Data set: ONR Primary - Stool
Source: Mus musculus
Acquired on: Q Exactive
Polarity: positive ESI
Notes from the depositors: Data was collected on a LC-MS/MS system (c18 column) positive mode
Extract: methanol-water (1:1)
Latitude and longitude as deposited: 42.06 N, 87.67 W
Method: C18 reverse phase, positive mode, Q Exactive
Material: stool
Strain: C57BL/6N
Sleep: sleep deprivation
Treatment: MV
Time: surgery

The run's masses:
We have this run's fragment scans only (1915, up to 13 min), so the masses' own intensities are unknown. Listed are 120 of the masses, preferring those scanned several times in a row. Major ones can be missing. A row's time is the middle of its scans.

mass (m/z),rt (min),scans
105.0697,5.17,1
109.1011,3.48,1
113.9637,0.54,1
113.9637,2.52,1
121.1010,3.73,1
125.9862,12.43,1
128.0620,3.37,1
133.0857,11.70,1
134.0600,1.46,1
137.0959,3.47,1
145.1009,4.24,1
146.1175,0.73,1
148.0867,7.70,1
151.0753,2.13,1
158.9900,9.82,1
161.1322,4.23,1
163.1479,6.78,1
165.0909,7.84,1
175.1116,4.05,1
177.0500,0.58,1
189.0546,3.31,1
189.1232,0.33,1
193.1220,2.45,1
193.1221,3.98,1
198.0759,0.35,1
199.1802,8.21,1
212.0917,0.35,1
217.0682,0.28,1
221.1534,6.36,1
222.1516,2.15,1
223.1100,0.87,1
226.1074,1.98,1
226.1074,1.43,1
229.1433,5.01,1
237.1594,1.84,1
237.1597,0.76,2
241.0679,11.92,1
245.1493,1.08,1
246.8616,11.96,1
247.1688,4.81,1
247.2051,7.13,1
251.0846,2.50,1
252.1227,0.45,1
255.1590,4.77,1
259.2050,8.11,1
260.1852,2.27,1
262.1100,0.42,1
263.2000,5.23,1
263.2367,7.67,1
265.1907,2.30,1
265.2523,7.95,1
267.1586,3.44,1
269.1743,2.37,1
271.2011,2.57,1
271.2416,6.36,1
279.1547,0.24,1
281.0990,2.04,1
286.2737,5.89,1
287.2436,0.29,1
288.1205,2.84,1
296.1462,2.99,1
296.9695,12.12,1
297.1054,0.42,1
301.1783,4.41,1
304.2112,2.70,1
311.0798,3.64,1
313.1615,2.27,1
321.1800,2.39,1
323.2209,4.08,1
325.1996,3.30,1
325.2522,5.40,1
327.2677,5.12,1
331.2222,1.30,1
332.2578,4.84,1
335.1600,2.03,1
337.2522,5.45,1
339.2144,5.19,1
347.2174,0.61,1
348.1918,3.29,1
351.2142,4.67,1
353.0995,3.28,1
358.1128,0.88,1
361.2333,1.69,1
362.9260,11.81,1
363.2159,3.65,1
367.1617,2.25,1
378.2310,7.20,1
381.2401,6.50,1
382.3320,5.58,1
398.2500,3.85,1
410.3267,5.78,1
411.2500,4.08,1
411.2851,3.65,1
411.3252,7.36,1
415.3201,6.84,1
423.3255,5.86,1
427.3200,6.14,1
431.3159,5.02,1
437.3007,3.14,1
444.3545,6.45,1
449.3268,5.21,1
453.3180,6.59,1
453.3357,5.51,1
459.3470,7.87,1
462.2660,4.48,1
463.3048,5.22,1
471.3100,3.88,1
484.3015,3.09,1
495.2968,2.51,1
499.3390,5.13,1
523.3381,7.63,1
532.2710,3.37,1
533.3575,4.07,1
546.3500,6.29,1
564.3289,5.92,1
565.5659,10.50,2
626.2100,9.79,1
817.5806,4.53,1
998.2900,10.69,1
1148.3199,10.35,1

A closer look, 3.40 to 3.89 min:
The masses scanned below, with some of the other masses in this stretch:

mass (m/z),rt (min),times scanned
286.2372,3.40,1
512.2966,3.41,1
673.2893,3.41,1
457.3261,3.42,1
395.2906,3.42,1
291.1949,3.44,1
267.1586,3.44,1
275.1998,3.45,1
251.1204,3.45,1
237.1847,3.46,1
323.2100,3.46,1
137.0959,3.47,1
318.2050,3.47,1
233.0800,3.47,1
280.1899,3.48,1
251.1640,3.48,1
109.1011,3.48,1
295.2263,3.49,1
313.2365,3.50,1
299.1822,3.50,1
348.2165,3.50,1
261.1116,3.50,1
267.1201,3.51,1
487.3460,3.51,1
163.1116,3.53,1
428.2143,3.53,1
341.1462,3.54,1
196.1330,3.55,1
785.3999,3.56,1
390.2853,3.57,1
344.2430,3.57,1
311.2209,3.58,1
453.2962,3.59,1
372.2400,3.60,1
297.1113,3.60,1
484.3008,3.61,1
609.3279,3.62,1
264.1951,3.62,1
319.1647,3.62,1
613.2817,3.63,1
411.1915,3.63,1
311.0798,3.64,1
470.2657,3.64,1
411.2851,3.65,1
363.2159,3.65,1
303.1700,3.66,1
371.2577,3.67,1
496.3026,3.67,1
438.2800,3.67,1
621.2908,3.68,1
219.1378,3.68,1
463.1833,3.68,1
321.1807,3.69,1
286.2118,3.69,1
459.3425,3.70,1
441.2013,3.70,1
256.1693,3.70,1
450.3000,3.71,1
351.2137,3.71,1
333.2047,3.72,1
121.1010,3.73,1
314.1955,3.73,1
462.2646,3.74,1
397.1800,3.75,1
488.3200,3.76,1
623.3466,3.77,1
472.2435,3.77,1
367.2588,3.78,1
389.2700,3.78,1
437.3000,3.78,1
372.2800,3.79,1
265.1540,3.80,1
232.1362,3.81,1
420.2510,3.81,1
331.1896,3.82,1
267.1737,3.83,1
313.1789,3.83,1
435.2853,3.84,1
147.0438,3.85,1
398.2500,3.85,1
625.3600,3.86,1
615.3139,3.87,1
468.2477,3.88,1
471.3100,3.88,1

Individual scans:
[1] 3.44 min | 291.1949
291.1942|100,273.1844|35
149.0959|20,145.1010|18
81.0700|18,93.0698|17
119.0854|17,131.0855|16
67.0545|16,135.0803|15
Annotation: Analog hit: FA 18:2;O3 | [M+H-2H2O]+ | delta -2.0157 | -H2. That gives C18H27O3+. The link is tentative.
Peaks:
67.0545 = C5H7+
81.0700 = C6H9+
93.0698 = C7H9+
119.0854 = C9H11+
131.0855 = C10H11+
135.0803 = C9H11O+
145.1010 = C11H13+
149.0959 = C10H13O+
273.1844 = C18H25O2+
291.1942 = C18H27O3+ (precursor)

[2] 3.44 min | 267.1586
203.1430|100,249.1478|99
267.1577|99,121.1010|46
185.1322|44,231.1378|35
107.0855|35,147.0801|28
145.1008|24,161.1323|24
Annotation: Ion formula C15H23O4+; adduct and structure open. (p = 1.00).
Peaks:
107.0855 = C8H11+
121.1010 = C9H13+
145.1008 = C11H13+
147.0801 = C10H11O+
161.1323 = C12H17+
185.1322 = C14H17+
203.1430 = C14H19O+
231.1378 = C15H19O2+
249.1478 = C15H21O3+
267.1577 = C15H23O4+ (precursor)

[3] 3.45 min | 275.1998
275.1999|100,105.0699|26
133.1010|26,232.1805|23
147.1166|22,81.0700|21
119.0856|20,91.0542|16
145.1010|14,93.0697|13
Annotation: Formula only (level 4): ion C18H27O2+; adduct uncertain.
Peaks:
81.0700 = C6H9+
91.0542 = C7H7+
93.0697 = C7H9+
105.0699 = C8H9+
119.0856 = C9H11+
133.1010 = C10H13+
145.1010 = C11H13+
147.1166 = C11H15+
275.1999 = C18H27O2+ (precursor)

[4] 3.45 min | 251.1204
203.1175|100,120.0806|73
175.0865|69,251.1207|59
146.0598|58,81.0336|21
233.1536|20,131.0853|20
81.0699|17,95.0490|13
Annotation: Ion formula probably C13H19N2OS+. (p = 0.59).
Peaks:
81.0336 = C5H5O+
81.0699 = C6H9+
95.0490 = C6H7O+
120.0806 = C8H10N+
131.0853 = C10H11+
146.0598 = C9H8NO+
175.0865 = C10H11N2O+
203.1175 = C12H15N2O+
251.1207 = C13H19N2OS+ (precursor)

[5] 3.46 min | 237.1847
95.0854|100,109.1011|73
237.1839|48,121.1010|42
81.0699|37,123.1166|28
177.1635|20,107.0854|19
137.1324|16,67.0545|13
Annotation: Likely formula C15H24O2 ([M+H]+, ion C15H25O2+). (p = 0.86).
Peaks:
67.0545 = C5H7+
81.0699 = C6H9+
95.0854 = C7H11+
107.0854 = C8H11+
109.1011 = C8H13+
121.1010 = C9H13+
123.1166 = C9H15+
137.1324 = C10H17+
177.1635 = C13H21+
237.1839 = C15H25O2+ (precursor)

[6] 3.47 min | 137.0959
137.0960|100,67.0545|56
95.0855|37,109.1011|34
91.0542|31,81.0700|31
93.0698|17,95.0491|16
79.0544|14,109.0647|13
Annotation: Ion formula C9H13O+; adduct and structure open. (p = 1.00).
Peaks:
67.0545 = C5H7+
79.0544 = C6H7+
81.0700 = C6H9+
91.0542 = C7H7+
93.0698 = C7H9+
95.0491 = C6H7O+
95.0855 = C7H11+
109.0647 = C7H9O+
109.1011 = C8H13+
137.0960 = C9H13O+ (precursor)

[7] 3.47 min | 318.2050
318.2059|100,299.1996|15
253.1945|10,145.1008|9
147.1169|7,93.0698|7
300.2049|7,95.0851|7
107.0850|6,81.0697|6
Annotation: Ion formula probably C19H28NO3+. A better scan would help confirm this. (p = 0.73).
Peaks:
81.0697 = C6H9+
93.0698 = C7H9+
95.0851 = C7H11+
107.0850 = C8H11+
145.1008 = C11H13+
147.1169 = C11H15+
318.2059 = C19H28NO3+ (precursor)

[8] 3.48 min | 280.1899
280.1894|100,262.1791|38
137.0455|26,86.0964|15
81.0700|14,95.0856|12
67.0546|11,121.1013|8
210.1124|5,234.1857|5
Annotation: Ion formula C16H26NO3+; adduct and structure open. (p = 0.99).
Peaks:
67.0546 = C5H7+
81.0700 = C6H9+
86.0964 = C5H12N+
95.0856 = C7H11+
121.1013 = C9H13+
210.1124 = C11H16NO3+
234.1857 = C15H24NO+
262.1791 = C16H24NO2+
280.1894 = C16H26NO3+ (precursor)

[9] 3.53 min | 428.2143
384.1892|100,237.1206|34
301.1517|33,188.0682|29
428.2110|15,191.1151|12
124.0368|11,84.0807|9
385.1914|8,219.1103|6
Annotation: Likely formula C21H31N3O5 ([M+Na]+, ion C21H31N3NaO5+). Another ion of the same compound would help confirm this. (p = 0.84).
Peaks:
84.0807 = C5H10N+
124.0368 = C4H7NNaO2+
188.0682 = C9H11NNaO2+
191.1151 = C9H16N2NaO+
219.1103 = C10H16N2NaO2+
237.1206 = C10H18N2NaO3+
301.1517 = C15H22N2NaO3+
384.1892 = C19H27N3NaO4+
428.2110 = C21H31N3NaO5+ (precursor)

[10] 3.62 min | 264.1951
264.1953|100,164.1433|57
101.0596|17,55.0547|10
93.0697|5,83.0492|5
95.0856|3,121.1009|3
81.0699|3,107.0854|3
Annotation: Ion formula C16H26NO2+; adduct and structure open. (p = 0.99).
Peaks:
55.0547 = C4H7+
81.0699 = C6H9+
83.0492 = C5H7O+
93.0697 = C7H9+
95.0856 = C7H11+
101.0596 = C5H9O2+
107.0854 = C8H11+
121.1009 = C9H13+
164.1433 = C11H18N+
264.1953 = C16H26NO2+ (precursor)

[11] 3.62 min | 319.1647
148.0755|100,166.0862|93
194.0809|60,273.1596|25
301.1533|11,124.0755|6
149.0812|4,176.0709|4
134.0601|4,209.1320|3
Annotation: Likely formula C17H22N2O4 ([M+H]+, ion C17H23N2O4+). (p = 0.86).
Peaks:
124.0755 = C7H10NO+
148.0755 = C9H10NO+
166.0862 = C9H12NO2+
176.0709 = C10H10NO2+
194.0809 = C10H12NO3+
273.1596 = C16H21N2O2+
301.1533 = C17H21N2O3+

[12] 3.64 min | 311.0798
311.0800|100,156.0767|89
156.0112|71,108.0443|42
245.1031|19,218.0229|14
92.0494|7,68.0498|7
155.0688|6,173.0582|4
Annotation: [M+H]+ of Sulfadimethoxine (C12H14N4O4S); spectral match. COc1cc(NS(=O)(=O)c2ccc(N)cc2)nc(OC)n1 The spectrum does not separate it from Sulfadoxine (COc1ncnc(NS(=O)(=O)c2ccc(N)cc2)c1OC). Compound class: Benzenoids / Benzene and substituted derivatives.
Peaks:
92.0494 = C6H6N+
108.0443 = C6H6NO+
156.0112 = C6H6NO2S+
156.0767 = C6H10N3O2+
218.0229 = C6H8N3O4S+
245.1031 = C12H13N4O2+
311.0800 = C12H15N4O4S+ (precursor)

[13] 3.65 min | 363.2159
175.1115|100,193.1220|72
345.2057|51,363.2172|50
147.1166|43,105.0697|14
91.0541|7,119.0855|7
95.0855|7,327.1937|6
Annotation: Ion formula C21H31O5+; adduct and structure open. (p = 1.00).
Peaks:
91.0541 = C7H7+
95.0855 = C7H11+
105.0697 = C8H9+
119.0855 = C9H11+
147.1166 = C11H15+
175.1115 = C12H15O+
193.1220 = C12H17O2+
345.2057 = C21H29O4+
363.2172 = C21H31O5+ (precursor)

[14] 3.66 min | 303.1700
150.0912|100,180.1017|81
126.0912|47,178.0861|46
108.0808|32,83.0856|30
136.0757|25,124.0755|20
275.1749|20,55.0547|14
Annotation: Ion formula C17H23N2O3+; adduct and structure open. (p = 0.98).
Peaks:
55.0547 = C4H7+
83.0856 = C6H11+
108.0808 = C7H10N+
124.0755 = C7H10NO+
126.0912 = C7H12NO+
136.0757 = C8H10NO+
150.0912 = C9H12NO+
178.0861 = C10H12NO2+
180.1017 = C10H14NO2+
275.1749 = C16H23N2O2+

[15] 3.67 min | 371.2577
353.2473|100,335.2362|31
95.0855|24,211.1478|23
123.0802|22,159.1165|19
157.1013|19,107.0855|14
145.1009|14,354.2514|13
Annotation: Ion formula C24H35O3+; adduct and structure open. (p = 1.00). Class: Steroids and steroid derivatives.
Peaks:
95.0855 = C7H11+
107.0855 = C8H11+
123.0802 = C8H11O+
145.1009 = C11H13+
157.1013 = C12H13+
159.1165 = C12H15+
211.1478 = C16H19+
335.2362 = C24H31O+
353.2473 = C24H33O2+

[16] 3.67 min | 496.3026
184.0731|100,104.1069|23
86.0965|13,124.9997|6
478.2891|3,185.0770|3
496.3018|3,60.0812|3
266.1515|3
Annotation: [M+H]+ of PC 15:0, C23H46NO8P. (p = 0.95).
Peaks:
86.0965 = C5H12N+
104.1069 = C5H14NO+
124.9997 = C2H6O4P+
184.0731 = C5H15NO4P+
496.3018 = C23H47NO8P+ (precursor)

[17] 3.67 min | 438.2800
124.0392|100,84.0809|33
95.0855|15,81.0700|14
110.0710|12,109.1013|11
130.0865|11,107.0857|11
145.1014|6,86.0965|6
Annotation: Low-mass fragments fit 145.1014 C11H13+, 130.0865 C6H12NO2+, 124.0392 C6H6NO2+, 110.0710 C5H8N3+, 109.1013 C8H13+, 107.0857 C8H11+, 95.0855 C7H11+, 86.0965 C5H12N+, 84.0809 C5H10N+, 81.0700 C6H9+. Often a marker: 84.0809 (lysine or pipecolate immonium); isomers are possible.

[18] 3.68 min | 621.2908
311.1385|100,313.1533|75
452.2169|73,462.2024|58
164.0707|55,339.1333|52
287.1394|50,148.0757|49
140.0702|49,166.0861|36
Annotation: Likely formula C33H40N4O8 ([M+H]+, ion C33H41N4O8+). (p = 0.95). Class: Tetrapyrroles and derivatives.
Peaks:
140.0702 = C7H10NO2+
148.0757 = C9H10NO+
164.0707 = C9H10NO2+
166.0861 = C9H12NO2+
287.1394 = C16H19N2O3+
311.1385 = C18H19N2O3+
313.1533 = C18H21N2O3+
339.1333 = C19H19N2O4+
452.2169 = C25H30N3O5+
462.2024 = C26H28N3O5+

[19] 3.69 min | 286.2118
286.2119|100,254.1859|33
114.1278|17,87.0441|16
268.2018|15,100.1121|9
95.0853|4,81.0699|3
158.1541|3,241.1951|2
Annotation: C14H28N3O3+ fits the precursor's mass; [M+H]+ of C14H27N3O3. Structure not assigned.
Peaks:
81.0699 = C6H9+
87.0441 = C4H7O2+
95.0853 = C7H11+
100.1121 = C6H14N+
114.1278 = C7H16N+
158.1541 = C9H20NO+
254.1859 = C13H24N3O2+
268.2018 = C14H26N3O2+
286.2119 = C14H28N3O3+ (precursor)

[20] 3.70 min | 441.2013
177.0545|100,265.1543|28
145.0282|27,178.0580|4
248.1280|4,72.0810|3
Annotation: Level 2: Diferuloyl putrescine | C24H28N2O6 | [M+H]+ | COc1cc(C=CC(=O)NCCCCNC(=O)C=Cc2ccc(O)c(OC)c2)ccc1O. Belongs to Benzenoids > Phenols.
Peaks:
145.0282 = C9H5O2+
177.0545 = C10H9O3+ feruloyl acylium
248.1280 = C14H18NO3+ (piece *CCCCNC(=O)C=Cc1ccc(O)c(OC)c1)
265.1543 = C14H21N2O3+ (piece *NCCCCNC(=O)C=Cc1ccc(O)c(OC)c1)

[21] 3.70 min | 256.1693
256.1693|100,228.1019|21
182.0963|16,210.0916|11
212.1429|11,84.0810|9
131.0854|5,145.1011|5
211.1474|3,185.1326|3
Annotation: Ion formula probably C17H22NO+. (p = 0.53).
Peaks:
84.0810 = C5H10N+
131.0854 = C10H11+
145.1011 = C11H13+
182.0963 = C13H12N+
185.1326 = C14H17+
211.1474 = C16H19+
212.1429 = C15H18N+
256.1693 = C17H22NO+ (precursor)

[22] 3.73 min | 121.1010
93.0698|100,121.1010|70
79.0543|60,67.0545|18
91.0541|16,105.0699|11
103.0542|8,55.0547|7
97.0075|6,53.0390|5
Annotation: Ion formula C9H13+; adduct and structure open. (p = 1.00).
Peaks:
53.0390 = C4H5+
55.0547 = C4H7+
67.0545 = C5H7+
79.0543 = C6H7+
91.0541 = C7H7+
93.0698 = C7H9+
105.0699 = C8H9+
121.1010 = C9H13+ (precursor)

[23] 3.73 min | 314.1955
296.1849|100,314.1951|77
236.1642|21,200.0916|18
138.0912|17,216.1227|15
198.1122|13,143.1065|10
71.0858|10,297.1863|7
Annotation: Likely formula C16H27NO5 ([M+H]+, ion C16H28NO5+). (p = 0.79).
Peaks:
71.0858 = C5H11+
138.0912 = C8H12NO+
143.1065 = C8H15O2+
198.1122 = C10H16NO3+
200.0916 = C9H14NO4+
216.1227 = C10H18NO4+
236.1642 = C14H22NO2+
296.1849 = C16H26NO4+
314.1951 = C16H28NO5+ (precursor)

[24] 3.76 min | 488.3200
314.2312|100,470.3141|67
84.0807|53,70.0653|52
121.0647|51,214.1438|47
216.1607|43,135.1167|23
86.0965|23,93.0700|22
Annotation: Low-mass fragments fit 135.1167 C10H15+, 121.0647 C8H9O+, 93.0700 C7H9+, 86.0965 C5H12N+, 84.0807 C5H10N+, 70.0653 C4H8N+. Often a marker: 86.0965 (leucine or isoleucine immonium), 84.0807 (lysine or pipecolate immonium), 70.0653 (proline immonium); isomers are possible.

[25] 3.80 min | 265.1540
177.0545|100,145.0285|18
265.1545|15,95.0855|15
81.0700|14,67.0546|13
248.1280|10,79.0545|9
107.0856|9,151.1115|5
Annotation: Ion formula C14H21N2O3+; adduct and structure open. (p = 1.00). Class: Cinnamic acids and derivatives.
Peaks:
67.0546 = C5H7+
79.0545 = C6H7+
81.0700 = C6H9+
95.0855 = C7H11+
107.0856 = C8H11+
145.0285 = C9H5O2+
151.1115 = C10H15O+
177.0545 = C10H9O3+
248.1280 = C14H18NO3+
265.1545 = C14H21N2O3+ (precursor)

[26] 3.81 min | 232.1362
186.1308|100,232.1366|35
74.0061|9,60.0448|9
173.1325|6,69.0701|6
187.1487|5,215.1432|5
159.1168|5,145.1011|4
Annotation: Likely formula C11H21NO2S ([M+H]+, ion C11H22NO2S+). (p = 0.92). Class: Carboxylic acids and derivatives.
Possible structures for C11H21NO2S [M+H]+ (probability):
2-heptyl-1,3-thiazolidine-4-carboxylic acid, CCCCCCCC1NC(C(=O)O)CS1, p=0.35
2-hexyl-1,3-thiazinane-4-carboxylic acid, CCCCCCC1NC(C(=O)O)CCS1, p=0.03
other, p=0.62
Peaks:
60.0448 = C2H6NO+
69.0701 = C5H9+
74.0061 = C2H4NS+
145.1011 = C11H13+
186.1308 = C10H20NS+
232.1366 = C11H22NO2S+ (precursor)

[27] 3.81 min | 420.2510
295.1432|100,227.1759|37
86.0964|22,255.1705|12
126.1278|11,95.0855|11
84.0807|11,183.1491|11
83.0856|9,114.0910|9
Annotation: Low-mass fragments fit 126.1278 C8H16N+, 95.0855 C7H11+, 86.0964 C5H12N+, 84.0807 C5H10N+, 83.0856 C6H11+. Often a marker: 86.0964 (leucine or isoleucine immonium); isomers are possible.

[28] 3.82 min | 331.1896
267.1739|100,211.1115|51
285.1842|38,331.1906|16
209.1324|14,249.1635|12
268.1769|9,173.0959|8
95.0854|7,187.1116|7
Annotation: [M+H]+ of C20H26O4; a weak lead is 15-Hydroxy-7-oxodehydroabietic acid, CC(C)(O)c1ccc2c(c1)C(=O)CC1C(C)(C(=O)O)CCCC21C or something close to it. (p = 0.68). Class: Prenol lipids.
Possible structures for C20H26O4 [M+H]+ (probability):
15-Hydroxy-7-oxodehydroabietic acid, CC(C)(O)c1ccc2c(c1)C(=O)CC1C(C)(C(=O)O)CCCC21C, p=0.25
C=C(CO)c1ccc2c(c1)C(O)CC1C(C)(C(=O)O)CCCC21C, p=0.12
other, p=0.63
Peaks:
95.0854 = C7H11+
173.0959 = C12H13O+
187.1116 = C13H15O+
209.1324 = C16H17+
211.1115 = C15H15O+
249.1635 = C19H21+
267.1739 = C19H23O+
285.1842 = C19H25O2+
331.1906 = C20H27O4+ (precursor)

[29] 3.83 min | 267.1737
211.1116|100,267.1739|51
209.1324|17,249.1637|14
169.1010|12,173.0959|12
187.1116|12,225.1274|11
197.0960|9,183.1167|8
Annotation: Ion formula C19H23O+; adduct and structure open. (p = 0.99).
Peaks:
169.1010 = C13H13+
173.0959 = C12H13O+
183.1167 = C14H15+
187.1116 = C13H15O+
197.0960 = C14H13O+
209.1324 = C16H17+
211.1116 = C15H15O+
225.1274 = C16H17O+
249.1637 = C19H21+
267.1739 = C19H23O+ (precursor)

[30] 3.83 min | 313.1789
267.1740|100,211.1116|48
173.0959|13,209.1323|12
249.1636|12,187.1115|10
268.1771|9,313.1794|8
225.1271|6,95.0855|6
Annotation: Comes out with scan 28, and the two masses fit one molecule, C20H26O4, as [M+H]+ there and [M+H-H2O]+ here. So this ion is probably C20H25O3+.
Peaks:
95.0855 = C7H11+
173.0959 = C12H13O+
187.1115 = C13H15O+
209.1323 = C16H17+
211.1116 = C15H15O+
225.1271 = C16H17O+
249.1636 = C19H21+
267.1740 = C19H23O+
313.1794 = C20H25O3+ (precursor)

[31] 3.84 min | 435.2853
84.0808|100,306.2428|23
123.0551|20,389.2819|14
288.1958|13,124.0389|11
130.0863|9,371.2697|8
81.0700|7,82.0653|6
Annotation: Ion formula C24H39N2O5+; adduct and structure open. (p = 0.97).
Peaks:
81.0700 = C6H9+
82.0653 = C5H8N+
84.0808 = C5H10N+
123.0551 = C6H7N2O+
124.0389 = C6H6NO2+
130.0863 = C6H12NO2+
288.1958 = C18H26NO2+
306.2428 = C19H32NO2+
371.2697 = C23H35N2O2+

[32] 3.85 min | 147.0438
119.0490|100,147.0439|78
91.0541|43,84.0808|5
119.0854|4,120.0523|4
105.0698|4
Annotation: Ion formula C9H7O2+; adduct and structure open. May be an in-source fragment. (p = 1.00).
Peaks:
91.0541 = C7H7+
119.0490 = C8H7O+
147.0439 = C9H7O2+ (precursor)

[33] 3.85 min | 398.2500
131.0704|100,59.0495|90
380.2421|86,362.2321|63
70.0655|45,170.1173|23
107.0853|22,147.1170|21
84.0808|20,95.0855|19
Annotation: Low-mass fragments fit 170.1173 C9H16NO2+, 147.1170 C11H15+, 131.0704 C6H11O3+, 107.0853 C8H11+, 95.0855 C7H11+, 84.0808 C5H10N+, 70.0655 C4H8N+, 59.0495 C3H7O+. Often a marker: 84.0808 (lysine or pipecolate immonium), 70.0655 (proline immonium); isomers are possible. Candidate ion formulas, none certain: C19H37NNaO6+ 0.48.

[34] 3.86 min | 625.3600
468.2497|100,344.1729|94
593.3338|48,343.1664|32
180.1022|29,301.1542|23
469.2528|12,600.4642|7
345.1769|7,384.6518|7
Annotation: Likely formula C34H48N4O7 ([M+H]+, ion C34H49N4O7+). (p = 0.95). Class: Tetrapyrroles and derivatives.
Peaks:
180.1022 = C10H14NO2+
301.1542 = C17H21N2O3+
343.1664 = C19H23N2O4+
344.1729 = C19H24N2O4+•
468.2497 = C26H34N3O5+
593.3338 = C33H45N4O6+

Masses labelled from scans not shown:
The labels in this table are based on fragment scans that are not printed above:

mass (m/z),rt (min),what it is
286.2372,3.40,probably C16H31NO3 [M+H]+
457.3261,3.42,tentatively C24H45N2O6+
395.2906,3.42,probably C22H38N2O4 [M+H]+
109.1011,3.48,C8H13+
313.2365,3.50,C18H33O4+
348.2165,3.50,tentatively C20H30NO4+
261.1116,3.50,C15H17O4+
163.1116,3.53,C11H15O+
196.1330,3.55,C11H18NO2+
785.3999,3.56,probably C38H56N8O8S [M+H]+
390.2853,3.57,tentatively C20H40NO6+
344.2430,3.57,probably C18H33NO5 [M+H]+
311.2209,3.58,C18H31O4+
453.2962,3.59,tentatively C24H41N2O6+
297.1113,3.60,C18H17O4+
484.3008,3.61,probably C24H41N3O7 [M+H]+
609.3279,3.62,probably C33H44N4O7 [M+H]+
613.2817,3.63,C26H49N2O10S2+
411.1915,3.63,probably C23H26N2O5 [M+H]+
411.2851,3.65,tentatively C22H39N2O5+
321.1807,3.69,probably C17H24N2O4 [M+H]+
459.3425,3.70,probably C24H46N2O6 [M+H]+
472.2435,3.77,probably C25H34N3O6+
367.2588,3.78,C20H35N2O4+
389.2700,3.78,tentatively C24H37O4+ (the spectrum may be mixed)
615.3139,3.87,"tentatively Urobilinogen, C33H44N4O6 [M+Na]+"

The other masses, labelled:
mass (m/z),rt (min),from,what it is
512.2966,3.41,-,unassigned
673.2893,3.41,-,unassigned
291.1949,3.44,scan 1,C18H27O3+
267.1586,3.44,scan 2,C15H23O4+
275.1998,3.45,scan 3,C18H27O2+
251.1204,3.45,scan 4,tentatively C13H19N2OS+
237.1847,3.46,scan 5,probably C15H24O2 [M+H]+
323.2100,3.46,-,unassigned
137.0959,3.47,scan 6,C9H13O+
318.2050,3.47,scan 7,tentatively C19H28NO3+
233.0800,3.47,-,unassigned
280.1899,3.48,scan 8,C16H26NO3+
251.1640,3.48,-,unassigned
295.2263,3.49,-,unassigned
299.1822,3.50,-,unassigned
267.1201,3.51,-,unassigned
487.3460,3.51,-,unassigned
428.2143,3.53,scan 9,probably C21H31N3O5 [M+Na]+
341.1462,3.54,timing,probably [M+Na]+ of the molecule that gives 319.1647 (C17H22N2O4)
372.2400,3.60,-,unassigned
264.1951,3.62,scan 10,C16H26NO2+
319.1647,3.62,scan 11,probably C17H22N2O4 [M+H]+
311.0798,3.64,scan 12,"putatively Sulfadimethoxine or an isomer, C12H14N4O4S [M+H]+, often an added standard"
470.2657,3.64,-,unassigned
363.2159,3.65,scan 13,C21H31O5+
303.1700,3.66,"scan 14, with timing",probably [M+H-H2O]+ of the molecule that gives 321.1807 (C17H24N2O4)
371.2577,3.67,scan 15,C24H35O3+
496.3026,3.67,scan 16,"PC 15:0, C23H46NO8P [M+H]+"
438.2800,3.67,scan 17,unassigned
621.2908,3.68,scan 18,probably C33H40N4O8 [M+H]+
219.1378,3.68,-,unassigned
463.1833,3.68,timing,probably [M+Na]+ of the molecule that gives 441.2013 (putatively Diferuloyl putrescine)
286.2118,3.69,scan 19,probably C14H27N3O3 [M+H]+
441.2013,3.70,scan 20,"putatively Diferuloyl putrescine, C24H28N2O6 [M+H]+"
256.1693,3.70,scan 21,tentatively C17H22NO+
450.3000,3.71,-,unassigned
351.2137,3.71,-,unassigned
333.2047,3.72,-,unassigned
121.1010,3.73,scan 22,C9H13+
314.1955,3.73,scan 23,probably C16H27NO5 [M+H]+
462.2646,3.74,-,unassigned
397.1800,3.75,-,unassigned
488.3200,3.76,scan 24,unassigned
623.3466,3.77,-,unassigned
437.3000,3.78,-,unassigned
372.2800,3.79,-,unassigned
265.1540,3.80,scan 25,C14H21N2O3+
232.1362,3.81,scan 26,probably C11H21NO2S [M+H]+
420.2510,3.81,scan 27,unassigned
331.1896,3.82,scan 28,"tentatively 15-Hydroxy-7-oxodehydroabietic acid or an isomer, C20H26O4 [M+H]+"
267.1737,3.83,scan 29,C19H23O+
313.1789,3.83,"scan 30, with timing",probably [M+H-H2O]+ of the molecule that gives 331.1896 (tentatively 15-Hydroxy-7-oxodehydroabietic acid or an isomer)
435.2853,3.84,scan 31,C24H39N2O5+
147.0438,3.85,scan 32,C9H7O2+
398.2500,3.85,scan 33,unassigned
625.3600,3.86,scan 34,probably C34H48N4O7 [M+H]+
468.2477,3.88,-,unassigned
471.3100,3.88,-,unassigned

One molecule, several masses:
- At 3.62 min, 2 masses probably come from one molecule, C17H22N2O4: 319.1647 [M+H]+ and 341.1462 [M+Na]+.
- At 3.69 min, 2 masses probably come from one molecule, C17H24N2O4: 321.1807 [M+H]+ and 303.1700 [M+H-H2O]+.
- At 3.70 min, 2 masses probably come from one molecule, putatively Diferuloyl putrescine (C24H28N2O6): 441.2013 [M+H]+ and 463.1833 [M+Na]+.
- At 3.82 min, 2 masses probably come from one molecule, tentatively 15-Hydroxy-7-oxodehydroabietic acid or an isomer (C20H26O4): 331.1896 [M+H]+ and 313.1789 [M+H-H2O]+.